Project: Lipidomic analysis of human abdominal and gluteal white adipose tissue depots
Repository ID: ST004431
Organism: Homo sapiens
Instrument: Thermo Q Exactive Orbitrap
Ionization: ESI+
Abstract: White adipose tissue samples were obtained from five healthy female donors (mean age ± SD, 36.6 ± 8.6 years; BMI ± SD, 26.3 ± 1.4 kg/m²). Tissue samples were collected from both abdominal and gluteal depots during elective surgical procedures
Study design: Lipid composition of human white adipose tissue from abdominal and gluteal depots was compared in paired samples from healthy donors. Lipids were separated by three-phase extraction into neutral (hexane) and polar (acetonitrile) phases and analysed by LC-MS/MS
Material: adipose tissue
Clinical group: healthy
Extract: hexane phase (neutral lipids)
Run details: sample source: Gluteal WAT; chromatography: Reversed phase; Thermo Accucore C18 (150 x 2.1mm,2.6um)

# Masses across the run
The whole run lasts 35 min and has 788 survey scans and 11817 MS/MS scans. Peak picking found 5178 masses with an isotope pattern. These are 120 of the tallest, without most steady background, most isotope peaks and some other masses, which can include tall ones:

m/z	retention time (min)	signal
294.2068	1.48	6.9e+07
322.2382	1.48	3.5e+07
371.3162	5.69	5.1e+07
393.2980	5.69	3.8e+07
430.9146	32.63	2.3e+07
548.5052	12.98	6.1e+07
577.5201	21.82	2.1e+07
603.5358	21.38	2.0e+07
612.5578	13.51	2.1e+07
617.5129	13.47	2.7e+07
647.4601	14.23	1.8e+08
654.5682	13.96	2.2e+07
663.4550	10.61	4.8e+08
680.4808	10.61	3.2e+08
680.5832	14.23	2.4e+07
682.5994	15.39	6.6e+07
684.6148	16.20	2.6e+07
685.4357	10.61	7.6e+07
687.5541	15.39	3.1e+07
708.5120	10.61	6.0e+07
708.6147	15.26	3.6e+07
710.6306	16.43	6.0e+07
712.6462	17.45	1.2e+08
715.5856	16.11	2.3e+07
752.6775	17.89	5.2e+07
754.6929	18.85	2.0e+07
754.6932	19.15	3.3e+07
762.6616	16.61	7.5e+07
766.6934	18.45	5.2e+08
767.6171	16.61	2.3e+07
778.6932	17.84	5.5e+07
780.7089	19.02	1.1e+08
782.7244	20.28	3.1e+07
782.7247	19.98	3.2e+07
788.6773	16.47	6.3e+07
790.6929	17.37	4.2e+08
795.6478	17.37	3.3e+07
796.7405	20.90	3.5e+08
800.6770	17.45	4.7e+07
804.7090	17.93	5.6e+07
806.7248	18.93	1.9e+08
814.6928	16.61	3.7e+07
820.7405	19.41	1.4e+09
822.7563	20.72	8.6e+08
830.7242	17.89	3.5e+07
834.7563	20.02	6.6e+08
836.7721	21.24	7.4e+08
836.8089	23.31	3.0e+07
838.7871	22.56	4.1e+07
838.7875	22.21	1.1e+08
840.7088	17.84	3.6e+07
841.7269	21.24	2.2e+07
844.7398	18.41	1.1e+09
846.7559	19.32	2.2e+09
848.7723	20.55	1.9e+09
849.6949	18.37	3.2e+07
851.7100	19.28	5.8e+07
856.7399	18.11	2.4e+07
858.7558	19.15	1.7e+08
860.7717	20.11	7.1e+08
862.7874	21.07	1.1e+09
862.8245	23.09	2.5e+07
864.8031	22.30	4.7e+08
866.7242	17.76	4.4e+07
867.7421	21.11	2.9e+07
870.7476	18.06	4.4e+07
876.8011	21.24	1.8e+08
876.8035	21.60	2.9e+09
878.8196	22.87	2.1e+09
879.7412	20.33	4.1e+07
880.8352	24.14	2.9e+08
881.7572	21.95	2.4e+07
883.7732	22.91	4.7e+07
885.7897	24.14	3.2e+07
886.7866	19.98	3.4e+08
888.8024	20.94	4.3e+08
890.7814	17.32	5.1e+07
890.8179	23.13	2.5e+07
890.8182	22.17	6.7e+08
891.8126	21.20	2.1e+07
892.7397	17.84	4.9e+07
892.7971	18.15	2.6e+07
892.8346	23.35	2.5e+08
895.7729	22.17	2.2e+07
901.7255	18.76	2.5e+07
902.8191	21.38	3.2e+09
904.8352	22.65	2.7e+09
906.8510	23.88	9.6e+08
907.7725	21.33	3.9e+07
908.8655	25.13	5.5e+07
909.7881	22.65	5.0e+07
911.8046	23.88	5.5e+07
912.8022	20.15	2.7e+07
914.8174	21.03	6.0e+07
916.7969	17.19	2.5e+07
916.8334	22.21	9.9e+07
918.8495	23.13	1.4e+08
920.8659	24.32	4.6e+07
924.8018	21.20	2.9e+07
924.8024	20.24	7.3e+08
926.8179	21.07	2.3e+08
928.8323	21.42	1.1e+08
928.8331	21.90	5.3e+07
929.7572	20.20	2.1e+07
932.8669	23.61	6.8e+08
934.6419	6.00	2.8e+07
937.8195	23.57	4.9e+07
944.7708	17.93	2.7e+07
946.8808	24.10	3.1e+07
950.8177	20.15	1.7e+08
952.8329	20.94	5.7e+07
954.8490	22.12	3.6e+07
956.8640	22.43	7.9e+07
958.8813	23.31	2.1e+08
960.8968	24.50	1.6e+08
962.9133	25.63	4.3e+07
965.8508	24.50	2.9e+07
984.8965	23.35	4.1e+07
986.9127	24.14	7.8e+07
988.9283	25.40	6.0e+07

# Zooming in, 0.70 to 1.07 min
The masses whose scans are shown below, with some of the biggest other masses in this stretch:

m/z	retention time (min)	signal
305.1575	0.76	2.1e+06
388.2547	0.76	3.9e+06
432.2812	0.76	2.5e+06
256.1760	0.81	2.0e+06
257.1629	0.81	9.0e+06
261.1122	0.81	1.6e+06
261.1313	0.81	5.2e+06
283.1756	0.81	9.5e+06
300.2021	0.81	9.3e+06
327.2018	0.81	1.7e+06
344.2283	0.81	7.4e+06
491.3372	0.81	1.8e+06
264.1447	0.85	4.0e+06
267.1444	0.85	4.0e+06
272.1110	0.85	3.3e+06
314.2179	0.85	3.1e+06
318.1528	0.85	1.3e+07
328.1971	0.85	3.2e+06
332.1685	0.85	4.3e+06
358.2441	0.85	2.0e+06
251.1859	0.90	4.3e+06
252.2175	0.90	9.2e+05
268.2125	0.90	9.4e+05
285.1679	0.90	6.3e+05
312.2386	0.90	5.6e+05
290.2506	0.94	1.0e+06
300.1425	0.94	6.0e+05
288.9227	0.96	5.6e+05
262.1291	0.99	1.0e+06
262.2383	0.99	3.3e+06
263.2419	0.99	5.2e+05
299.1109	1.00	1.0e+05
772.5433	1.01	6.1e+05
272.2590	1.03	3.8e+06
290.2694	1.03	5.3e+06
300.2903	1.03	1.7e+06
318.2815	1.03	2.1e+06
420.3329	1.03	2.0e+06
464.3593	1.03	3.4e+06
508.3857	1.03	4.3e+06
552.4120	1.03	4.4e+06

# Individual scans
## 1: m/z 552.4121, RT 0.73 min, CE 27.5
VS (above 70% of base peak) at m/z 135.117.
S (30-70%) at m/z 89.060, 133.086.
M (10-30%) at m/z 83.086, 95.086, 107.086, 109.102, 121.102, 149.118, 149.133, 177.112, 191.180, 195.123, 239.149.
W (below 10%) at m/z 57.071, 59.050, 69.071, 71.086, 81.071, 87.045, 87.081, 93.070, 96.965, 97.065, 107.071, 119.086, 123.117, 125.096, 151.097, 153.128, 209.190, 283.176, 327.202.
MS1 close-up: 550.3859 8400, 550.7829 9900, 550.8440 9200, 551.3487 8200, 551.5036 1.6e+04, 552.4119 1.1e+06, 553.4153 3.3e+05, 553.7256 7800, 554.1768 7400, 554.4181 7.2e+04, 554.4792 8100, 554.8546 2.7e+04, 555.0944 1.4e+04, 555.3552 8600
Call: Ion formula probably C28H58NO9+. Confidence 0.64.
Peaks:
- 57.071 = C4H9+
- 69.071 = C5H9+
- 83.086 = C6H11+
- 89.060 = C4H9O2+
- 93.070 = C7H9+
- 95.086 = C7H11+
- 107.071 = C4H11O3+
- 107.086 = C8H11+
- 109.102 = C8H13+
- 133.086 = C6H13O3+
- 151.097 = C6H15O4+
- 153.128 = C10H17O+
- 177.112 = C8H17O4+
- 191.180 = C14H23+
- 195.123 = C8H19O5+
- 209.190 = C14H25O+
- 239.149 = C10H23O6+
- 283.176 = C12H27O7+
- 327.202 = C14H31O8+

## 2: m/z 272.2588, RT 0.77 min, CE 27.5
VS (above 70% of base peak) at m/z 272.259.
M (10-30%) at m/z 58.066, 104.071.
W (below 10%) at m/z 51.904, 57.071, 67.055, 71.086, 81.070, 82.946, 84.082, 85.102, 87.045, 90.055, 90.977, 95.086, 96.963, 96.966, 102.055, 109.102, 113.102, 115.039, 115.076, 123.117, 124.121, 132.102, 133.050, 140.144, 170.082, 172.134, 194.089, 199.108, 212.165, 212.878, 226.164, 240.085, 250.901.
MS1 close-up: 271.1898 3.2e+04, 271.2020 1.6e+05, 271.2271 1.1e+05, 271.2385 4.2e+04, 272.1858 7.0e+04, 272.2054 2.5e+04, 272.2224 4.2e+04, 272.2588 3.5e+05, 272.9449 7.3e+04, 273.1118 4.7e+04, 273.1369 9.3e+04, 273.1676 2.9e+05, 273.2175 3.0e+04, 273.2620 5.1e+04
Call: [M+H]+ of C16H33NO2; a weak lead is 2-(Dodecyldimethylammonio)acetate, CCCCCCCCCCCC[N+](C)(C)CC(=O)[O-] or something close to it. Confidence 0.69.
Peaks:
- 57.071 = C4H9+
- 58.066 = C3H8N+
- 71.086 = C5H11+
- 81.070 = C6H9+
- 84.082 = C5H10N+
- 85.102 = C6H13+
- 87.045 = C4H7O2+
- 104.071 = C4H10NO2+
- 109.102 = C8H13+
- 115.076 = C6H11O2+
- 132.102 = C6H14NO2+
- 140.144 = C9H18N+
- 172.134 = C9H18NO2+
- 272.259 = C16H34NO2+ precursor

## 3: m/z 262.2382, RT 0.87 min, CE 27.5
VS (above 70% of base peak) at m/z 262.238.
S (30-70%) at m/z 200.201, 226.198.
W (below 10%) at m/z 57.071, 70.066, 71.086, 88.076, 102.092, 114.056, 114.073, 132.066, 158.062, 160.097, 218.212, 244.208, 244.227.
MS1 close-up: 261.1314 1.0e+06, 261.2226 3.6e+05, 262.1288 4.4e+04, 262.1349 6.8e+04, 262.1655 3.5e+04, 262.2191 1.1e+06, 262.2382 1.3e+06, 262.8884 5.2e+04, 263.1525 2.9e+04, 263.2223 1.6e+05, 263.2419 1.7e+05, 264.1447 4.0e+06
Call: Ion formula probably C14H32NO3+. This scan alone may not settle the call. Confidence 0.76.
Peaks:
- 88.076 = C4H10NO+
- 102.092 = C5H12NO+
- 200.201 = C12H26NO+ (loss of C2H6O2)
- 218.212 = C12H28NO2+ (loss of C2H4O)
- 244.227 = C14H30NO2+ (loss of H2O)
- 262.238 = C14H32NO3+ precursor
Possible structures for C14H31NO3 [M+H]+ (probability):
- N,N-bis(2-hydroxyethyl)decan-1-amine oxide, CCCCCCCCCC[N+]([O-])(CCO)CCO, p=0.34
- something else, p=0.66

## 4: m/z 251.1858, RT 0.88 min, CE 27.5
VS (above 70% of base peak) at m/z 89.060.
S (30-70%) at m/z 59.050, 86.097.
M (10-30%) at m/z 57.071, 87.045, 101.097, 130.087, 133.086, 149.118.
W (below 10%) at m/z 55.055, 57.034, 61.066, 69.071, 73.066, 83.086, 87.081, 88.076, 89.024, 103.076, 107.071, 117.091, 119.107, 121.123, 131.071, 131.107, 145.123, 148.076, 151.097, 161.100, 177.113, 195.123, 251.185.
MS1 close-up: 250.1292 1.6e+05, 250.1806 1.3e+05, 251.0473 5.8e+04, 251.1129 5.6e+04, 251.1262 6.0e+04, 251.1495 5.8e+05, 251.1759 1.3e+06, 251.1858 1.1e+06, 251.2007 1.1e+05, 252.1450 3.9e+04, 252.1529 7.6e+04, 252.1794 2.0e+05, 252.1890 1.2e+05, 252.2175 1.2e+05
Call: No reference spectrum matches. No confident formula. Small ions: 133.086 C6H13O3+, 119.107 C6H15O2+, 117.091 C6H13O2+, 107.071 C4H11O3+, 101.097 C6H13O+, 89.060 C4H9O2+, 88.076 C4H10NO+, 87.081 C5H11O+, 86.097 C5H12N+. The spectrum may be mixed.

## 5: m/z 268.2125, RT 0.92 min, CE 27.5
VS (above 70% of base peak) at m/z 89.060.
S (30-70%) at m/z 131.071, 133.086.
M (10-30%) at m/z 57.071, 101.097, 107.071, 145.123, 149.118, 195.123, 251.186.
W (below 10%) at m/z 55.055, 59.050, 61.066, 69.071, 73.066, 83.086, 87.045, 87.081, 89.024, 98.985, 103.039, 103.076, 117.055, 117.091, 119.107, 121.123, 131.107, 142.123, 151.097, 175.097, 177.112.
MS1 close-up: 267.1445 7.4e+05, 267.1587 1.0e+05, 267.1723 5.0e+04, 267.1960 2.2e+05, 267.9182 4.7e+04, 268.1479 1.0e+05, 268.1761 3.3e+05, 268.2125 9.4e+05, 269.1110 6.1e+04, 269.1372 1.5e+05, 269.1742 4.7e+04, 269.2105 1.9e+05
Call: Likely Tetraethyleneglycol monobutyl ether, CCCCOCCOCCOCCOCCO (C12H26O5, [M+NH4]+). Confidence 0.87. Class: Organooxygen compounds.
Peaks:
- 57.071 = C4H9+ (*CCCC)
- 73.066 = C4H9O+ (*OCCCC)
- 83.086 = C6H11+
- 87.045 = C4H7O2+
- 87.081 = C5H11O+ (*COCCCC)
- 89.060 = C4H9O2+ (*CCOCCO)
- 101.097 = C6H13O+ (*CCOCCCC)
- 103.039 = C4H7O3+
- 107.071 = C4H11O3+ (*OCCOCCO)
- 119.107 = C6H15O2+ (*OCCOCCCC)
- 131.071 = C6H11O3+
- 133.086 = C6H13O3+ (*CCOCCOCCO)
- 145.123 = C8H17O2+ (*CCOCCOCCCC)
- 151.097 = C6H15O4+ (*OCCOCCOCCO)
- 195.123 = C8H19O5+ (*OCCOCCOCCOCCO)
- 251.186 = C12H27O5+ (loss of NH3)
Possible structures for C12H26O5 [M+NH4]+ (probability):
- Tetraethyleneglycol monobutyl ether, CCCCOCCOCCOCCOCCO, p=0.87
- something else, p=0.13

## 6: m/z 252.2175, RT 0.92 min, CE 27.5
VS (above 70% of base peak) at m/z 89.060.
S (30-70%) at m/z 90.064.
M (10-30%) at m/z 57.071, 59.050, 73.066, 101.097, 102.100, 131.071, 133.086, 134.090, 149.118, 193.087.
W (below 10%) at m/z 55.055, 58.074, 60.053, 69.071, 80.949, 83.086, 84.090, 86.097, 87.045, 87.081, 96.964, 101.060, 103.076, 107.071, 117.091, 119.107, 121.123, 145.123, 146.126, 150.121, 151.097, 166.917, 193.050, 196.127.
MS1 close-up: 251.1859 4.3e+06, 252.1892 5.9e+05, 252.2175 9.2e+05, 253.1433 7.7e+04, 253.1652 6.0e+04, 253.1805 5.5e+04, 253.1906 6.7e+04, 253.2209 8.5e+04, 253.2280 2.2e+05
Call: Ion C12H30NO4+, likely [M+NH4]+ of C12H26O4; structure open. Confidence 0.88. Class: Organooxygen compounds.
Peaks:
- 55.055 = C4H7+
- 57.071 = C4H9+
- 59.050 = C3H7O+
- 69.071 = C5H9+
- 73.066 = C4H9O+
- 83.086 = C6H11+
- 87.045 = C4H7O2+
- 87.081 = C5H11O+
- 89.060 = C4H9O2+
- 101.060 = C5H9O2+
- 101.097 = C6H13O+
- 103.076 = C5H11O2+
- 107.071 = C4H11O3+
- 119.107 = C6H15O2+
- 131.071 = C6H11O3+
- 133.086 = C6H13O3+
- 151.097 = C6H15O4+

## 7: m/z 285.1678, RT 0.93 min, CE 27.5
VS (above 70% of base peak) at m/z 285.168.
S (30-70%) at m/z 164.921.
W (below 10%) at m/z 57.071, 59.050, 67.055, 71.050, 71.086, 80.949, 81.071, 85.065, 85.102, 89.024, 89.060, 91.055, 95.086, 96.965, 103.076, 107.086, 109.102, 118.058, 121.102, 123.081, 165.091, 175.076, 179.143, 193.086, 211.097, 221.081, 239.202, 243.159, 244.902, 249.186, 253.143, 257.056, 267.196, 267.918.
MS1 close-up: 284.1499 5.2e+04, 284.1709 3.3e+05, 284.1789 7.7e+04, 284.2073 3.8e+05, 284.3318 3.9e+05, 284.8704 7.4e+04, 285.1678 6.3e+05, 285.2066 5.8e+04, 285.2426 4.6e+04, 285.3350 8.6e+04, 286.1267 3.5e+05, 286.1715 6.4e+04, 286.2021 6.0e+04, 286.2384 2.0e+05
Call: Ion formula probably C13H26NaO5+.

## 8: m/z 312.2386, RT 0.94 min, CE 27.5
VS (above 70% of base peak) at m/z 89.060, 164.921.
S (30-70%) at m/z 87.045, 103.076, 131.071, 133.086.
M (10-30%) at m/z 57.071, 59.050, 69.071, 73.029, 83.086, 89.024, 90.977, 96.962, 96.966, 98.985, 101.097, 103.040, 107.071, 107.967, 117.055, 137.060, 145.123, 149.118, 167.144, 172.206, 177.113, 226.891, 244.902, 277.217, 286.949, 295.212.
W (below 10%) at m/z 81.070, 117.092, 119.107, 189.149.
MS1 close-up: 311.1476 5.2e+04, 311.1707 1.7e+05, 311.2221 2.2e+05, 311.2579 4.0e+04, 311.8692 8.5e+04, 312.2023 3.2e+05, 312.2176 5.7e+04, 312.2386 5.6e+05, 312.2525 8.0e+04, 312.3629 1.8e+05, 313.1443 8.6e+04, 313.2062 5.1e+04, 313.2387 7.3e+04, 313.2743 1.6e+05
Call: Ion formula probably C14H34NO6+. Confidence 0.65. Class: Organooxygen compounds. The spectrum may be mixed.
Peaks:
- 57.071 = C4H9+
- 59.050 = C3H7O+
- 69.071 = C5H9+
- 73.029 = C3H5O2+
- 81.070 = C6H9+
- 83.086 = C6H11+
- 87.045 = C4H7O2+
- 89.024 = C3H5O3+
- 89.060 = C4H9O2+
- 101.097 = C6H13O+
- 103.040 = C4H7O3+
- 103.076 = C5H11O2+
- 107.071 = C4H11O3+
- 117.055 = C5H9O3+
- 117.092 = C6H13O2+
- 119.107 = C6H15O2+
- 131.071 = C6H11O3+
- 133.086 = C6H13O3+
- 137.060 = C8H9O2+
- 145.123 = C8H17O2+
- 167.144 = C11H19O+
- 172.206 = C11H26N+
- 295.212 = C14H31O6+ (loss of NH3)
Possible structures for C14H30O6 [M+NH4]+ (probability):
- 2-[2-[2-[2-(2-butoxyethoxy)ethoxy]ethoxy]ethoxy]ethanol, CCCCOCCOCCOCCOCCOCCO, p=0.41
- something else, p=0.59

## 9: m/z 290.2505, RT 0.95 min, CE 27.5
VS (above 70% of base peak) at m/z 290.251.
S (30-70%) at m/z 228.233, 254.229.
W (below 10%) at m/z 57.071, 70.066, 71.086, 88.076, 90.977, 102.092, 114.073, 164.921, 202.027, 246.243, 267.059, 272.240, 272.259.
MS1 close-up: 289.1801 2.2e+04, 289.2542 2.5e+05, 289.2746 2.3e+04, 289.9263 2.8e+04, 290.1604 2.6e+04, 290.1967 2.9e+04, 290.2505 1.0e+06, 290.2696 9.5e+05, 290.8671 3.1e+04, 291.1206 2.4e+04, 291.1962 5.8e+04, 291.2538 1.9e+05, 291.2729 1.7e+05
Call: The ion is C16H34NO3+. The selected precursor is its M+2 isotope peak. The spectrum may be mixed.

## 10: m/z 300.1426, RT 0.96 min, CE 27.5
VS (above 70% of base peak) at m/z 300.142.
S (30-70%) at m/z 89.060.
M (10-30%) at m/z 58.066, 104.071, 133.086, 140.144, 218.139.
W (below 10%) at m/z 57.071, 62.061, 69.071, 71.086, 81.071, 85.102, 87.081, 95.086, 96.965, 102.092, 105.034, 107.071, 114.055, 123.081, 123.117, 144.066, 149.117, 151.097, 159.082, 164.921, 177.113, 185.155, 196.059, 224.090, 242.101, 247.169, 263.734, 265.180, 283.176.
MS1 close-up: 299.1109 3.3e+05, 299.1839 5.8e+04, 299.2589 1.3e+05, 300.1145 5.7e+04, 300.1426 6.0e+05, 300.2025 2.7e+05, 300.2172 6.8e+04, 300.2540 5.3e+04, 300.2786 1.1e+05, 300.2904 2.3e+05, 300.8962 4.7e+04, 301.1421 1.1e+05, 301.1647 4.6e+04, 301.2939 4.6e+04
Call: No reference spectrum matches. No confident formula. Small ions: 144.066 C6H10NO3+, 140.144 C9H18N+, 133.086 C6H13O3+, 114.055 C5H8NO2+, 107.071 C4H11O3+, 104.071 C4H10NO2+, 95.086 C7H11+, 89.060 C4H9O2+, 85.102 C6H13+, 81.071 C6H9+, 71.086 C5H11+, 57.071 C4H9+. The spectrum may be mixed.

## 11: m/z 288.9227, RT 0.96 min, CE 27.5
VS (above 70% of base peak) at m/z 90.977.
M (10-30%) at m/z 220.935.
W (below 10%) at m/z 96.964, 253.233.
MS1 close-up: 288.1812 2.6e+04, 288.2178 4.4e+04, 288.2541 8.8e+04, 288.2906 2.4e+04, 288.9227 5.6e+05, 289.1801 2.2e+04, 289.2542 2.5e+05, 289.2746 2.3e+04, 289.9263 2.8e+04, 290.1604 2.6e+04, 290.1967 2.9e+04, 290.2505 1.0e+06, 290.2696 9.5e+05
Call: Reads as inorganic or metal-containing ion. This scan alone may not settle the call. Confidence 0.78.

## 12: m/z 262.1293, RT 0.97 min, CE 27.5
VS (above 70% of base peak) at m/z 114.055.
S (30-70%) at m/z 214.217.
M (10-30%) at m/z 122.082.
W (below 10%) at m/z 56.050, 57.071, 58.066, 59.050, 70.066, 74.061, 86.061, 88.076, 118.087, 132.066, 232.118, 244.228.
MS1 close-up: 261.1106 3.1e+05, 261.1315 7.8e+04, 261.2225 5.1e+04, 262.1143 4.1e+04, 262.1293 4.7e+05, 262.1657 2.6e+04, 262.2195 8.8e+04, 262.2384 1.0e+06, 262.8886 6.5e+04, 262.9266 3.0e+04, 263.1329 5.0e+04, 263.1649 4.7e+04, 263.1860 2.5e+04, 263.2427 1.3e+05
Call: Ion formula probably C11H20NO6+. Confidence 0.62. The spectrum may be mixed.
Peaks:
- 56.050 = C3H6N+
- 58.066 = C3H8N+
- 70.066 = C4H8N+
- 74.061 = C3H8NO+
- 114.055 = C5H8NO2+
- 122.082 = C4H12NO3+
- 232.118 = C10H18NO5+ (loss of CH2O)

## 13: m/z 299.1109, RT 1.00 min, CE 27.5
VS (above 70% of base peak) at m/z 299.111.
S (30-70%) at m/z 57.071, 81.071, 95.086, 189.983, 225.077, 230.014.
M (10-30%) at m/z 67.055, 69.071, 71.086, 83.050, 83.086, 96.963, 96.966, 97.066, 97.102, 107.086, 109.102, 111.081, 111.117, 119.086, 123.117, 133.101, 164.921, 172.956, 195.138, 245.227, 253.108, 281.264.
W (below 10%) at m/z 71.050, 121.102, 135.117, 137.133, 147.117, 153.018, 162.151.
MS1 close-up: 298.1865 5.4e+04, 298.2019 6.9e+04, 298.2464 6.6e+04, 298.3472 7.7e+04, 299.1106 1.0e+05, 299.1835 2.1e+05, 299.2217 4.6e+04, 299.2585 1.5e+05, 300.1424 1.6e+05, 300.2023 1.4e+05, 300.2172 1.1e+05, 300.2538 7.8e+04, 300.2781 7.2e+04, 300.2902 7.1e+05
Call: The ion is C12H20NaO7+. This scan alone may not settle the call. Confidence 0.97. The spectrum may be mixed.
Peaks:
- 57.071 = C4H9+
- 67.055 = C5H7+
- 69.071 = C5H9+
- 71.050 = C4H7O+
- 71.086 = C5H11+
- 81.071 = C6H9+
- 83.050 = C5H7O+
- 83.086 = C6H11+
- 95.086 = C7H11+
- 97.066 = C6H9O+
- 97.102 = C7H13+
- 107.086 = C8H11+
- 109.102 = C8H13+
- 111.081 = C7H11O+
- 111.117 = C8H15+
- 119.086 = C9H11+
- 133.101 = C10H13+
- 147.117 = C11H15+
- 225.077 = C11H13O5+
- 299.111 = C12H20NaO7+ precursor

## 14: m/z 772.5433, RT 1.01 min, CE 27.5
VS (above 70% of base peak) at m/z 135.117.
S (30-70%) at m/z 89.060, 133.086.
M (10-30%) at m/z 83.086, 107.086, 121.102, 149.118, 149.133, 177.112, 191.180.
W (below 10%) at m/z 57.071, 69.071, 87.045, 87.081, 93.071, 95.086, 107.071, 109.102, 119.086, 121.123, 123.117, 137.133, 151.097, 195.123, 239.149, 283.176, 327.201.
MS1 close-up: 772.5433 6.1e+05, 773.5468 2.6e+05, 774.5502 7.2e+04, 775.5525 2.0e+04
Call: Ion formula probably C38H78NO14+. This spectrum alone may not be enough to confirm it. Confidence 0.80.
Peaks:
- 69.071 = C5H9+
- 83.086 = C6H11+
- 87.045 = C4H7O2+
- 89.060 = C4H9O2+
- 93.071 = C7H9+
- 95.086 = C7H11+
- 107.071 = C4H11O3+
- 107.086 = C8H11+
- 109.102 = C8H13+
- 133.086 = C6H13O3+
- 177.112 = C8H17O4+
- 191.180 = C14H23+
- 195.123 = C8H19O5+
- 239.149 = C10H23O6+

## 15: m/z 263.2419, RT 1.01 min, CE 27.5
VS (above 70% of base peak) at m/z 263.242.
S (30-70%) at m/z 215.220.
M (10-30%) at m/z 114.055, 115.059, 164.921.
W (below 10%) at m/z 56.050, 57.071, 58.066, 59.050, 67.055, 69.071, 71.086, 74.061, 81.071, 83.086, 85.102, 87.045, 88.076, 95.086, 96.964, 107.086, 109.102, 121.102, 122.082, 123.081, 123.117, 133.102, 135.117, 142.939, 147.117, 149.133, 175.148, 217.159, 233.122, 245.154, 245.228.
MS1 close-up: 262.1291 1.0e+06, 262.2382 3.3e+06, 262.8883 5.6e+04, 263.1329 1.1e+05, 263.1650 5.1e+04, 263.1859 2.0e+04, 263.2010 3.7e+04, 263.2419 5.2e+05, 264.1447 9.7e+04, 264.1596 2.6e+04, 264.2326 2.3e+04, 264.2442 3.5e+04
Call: Ion formula probably C14H32NO3+. The selected precursor is its M+1 isotope peak.

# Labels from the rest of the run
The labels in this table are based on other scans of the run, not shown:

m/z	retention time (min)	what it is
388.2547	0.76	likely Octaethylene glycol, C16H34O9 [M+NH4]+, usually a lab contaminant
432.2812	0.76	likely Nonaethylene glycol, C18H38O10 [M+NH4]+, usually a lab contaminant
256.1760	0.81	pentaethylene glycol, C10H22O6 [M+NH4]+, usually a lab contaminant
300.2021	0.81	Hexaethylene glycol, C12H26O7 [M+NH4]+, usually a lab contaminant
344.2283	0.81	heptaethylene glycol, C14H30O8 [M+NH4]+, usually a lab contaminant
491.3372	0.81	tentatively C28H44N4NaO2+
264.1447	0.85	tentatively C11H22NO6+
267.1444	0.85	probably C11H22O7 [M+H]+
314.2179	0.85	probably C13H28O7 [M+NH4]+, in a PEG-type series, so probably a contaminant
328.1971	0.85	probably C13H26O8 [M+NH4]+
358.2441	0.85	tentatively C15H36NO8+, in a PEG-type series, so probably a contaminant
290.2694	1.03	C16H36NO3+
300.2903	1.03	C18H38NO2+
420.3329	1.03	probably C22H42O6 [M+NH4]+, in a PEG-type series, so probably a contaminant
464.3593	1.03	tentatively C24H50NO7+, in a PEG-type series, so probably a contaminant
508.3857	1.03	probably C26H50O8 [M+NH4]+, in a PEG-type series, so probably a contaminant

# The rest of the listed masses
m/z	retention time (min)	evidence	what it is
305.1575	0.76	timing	probably [M+Na]+ of the molecule that gives 300.2021 (Hexaethylene glycol), usually a lab contaminant
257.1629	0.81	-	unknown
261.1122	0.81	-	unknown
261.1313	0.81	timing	probably [M+Na]+ of the molecule that gives 256.1760 (pentaethylene glycol), usually a lab contaminant
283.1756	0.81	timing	probably [M+H]+ of the molecule that gives 300.2021 (Hexaethylene glycol), usually a lab contaminant
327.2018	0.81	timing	probably [M+H]+ of the molecule that gives 344.2283 (heptaethylene glycol), usually a lab contaminant
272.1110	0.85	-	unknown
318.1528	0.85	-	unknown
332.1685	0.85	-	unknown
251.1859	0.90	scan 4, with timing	probably [M+H]+ of the molecule that gives 268.2125 (likely Tetraethyleneglycol monobutyl ether), usually a lab contaminant
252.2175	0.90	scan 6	probably C12H26O4 [M+NH4]+
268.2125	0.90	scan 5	likely Tetraethyleneglycol monobutyl ether, C12H26O5 [M+NH4]+, usually a lab contaminant
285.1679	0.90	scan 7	tentatively C13H26NaO5+
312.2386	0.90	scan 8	tentatively C14H34NO6+ (the spectrum may be mixed)
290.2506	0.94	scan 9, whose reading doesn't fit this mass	unknown
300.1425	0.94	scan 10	unknown
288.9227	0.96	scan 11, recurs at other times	probably an inorganic or metal-containing ion (perhaps background, or a peak's tail)
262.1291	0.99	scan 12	tentatively C11H20NO6+ (the spectrum may be mixed)
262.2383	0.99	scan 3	tentatively C14H32NO3+
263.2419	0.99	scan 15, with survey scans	probably an isotope peak of 262.2383
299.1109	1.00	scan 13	probably C12H20NaO7+ (the spectrum may be mixed)
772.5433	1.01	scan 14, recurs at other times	tentatively C38H78NO14+ (perhaps background, or a peak's tail)
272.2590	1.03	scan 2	tentatively 2-(Dodecyldimethylammonio)acetate or an isomer, C16H33NO2 [M+H]+, usually a lab contaminant
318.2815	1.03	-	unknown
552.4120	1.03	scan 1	tentatively C28H58NO9+, in a PEG-type series, so probably a contaminant

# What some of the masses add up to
- At 0.81 min, 3 masses probably come from one molecule, Hexaethylene glycol (C12H26O7), usually a lab contaminant: 300.2021 [M+NH4]+, 283.1756 [M+H]+ and 305.1575 [M+Na]+.
- At 0.81 min, 2 masses probably come from one molecule, heptaethylene glycol (C14H30O8), usually a lab contaminant: 344.2283 [M+NH4]+ and 327.2018 [M+H]+.
- At 0.81 min, 2 masses probably come from one molecule, pentaethylene glycol (C10H22O6), usually a lab contaminant: 256.1760 [M+NH4]+ and 261.1313 [M+Na]+.
- At 0.90 min, 2 masses probably come from one molecule, likely Tetraethyleneglycol monobutyl ether (C12H26O5), usually a lab contaminant: 268.2125 [M+NH4]+ and 251.1859 [M+H]+.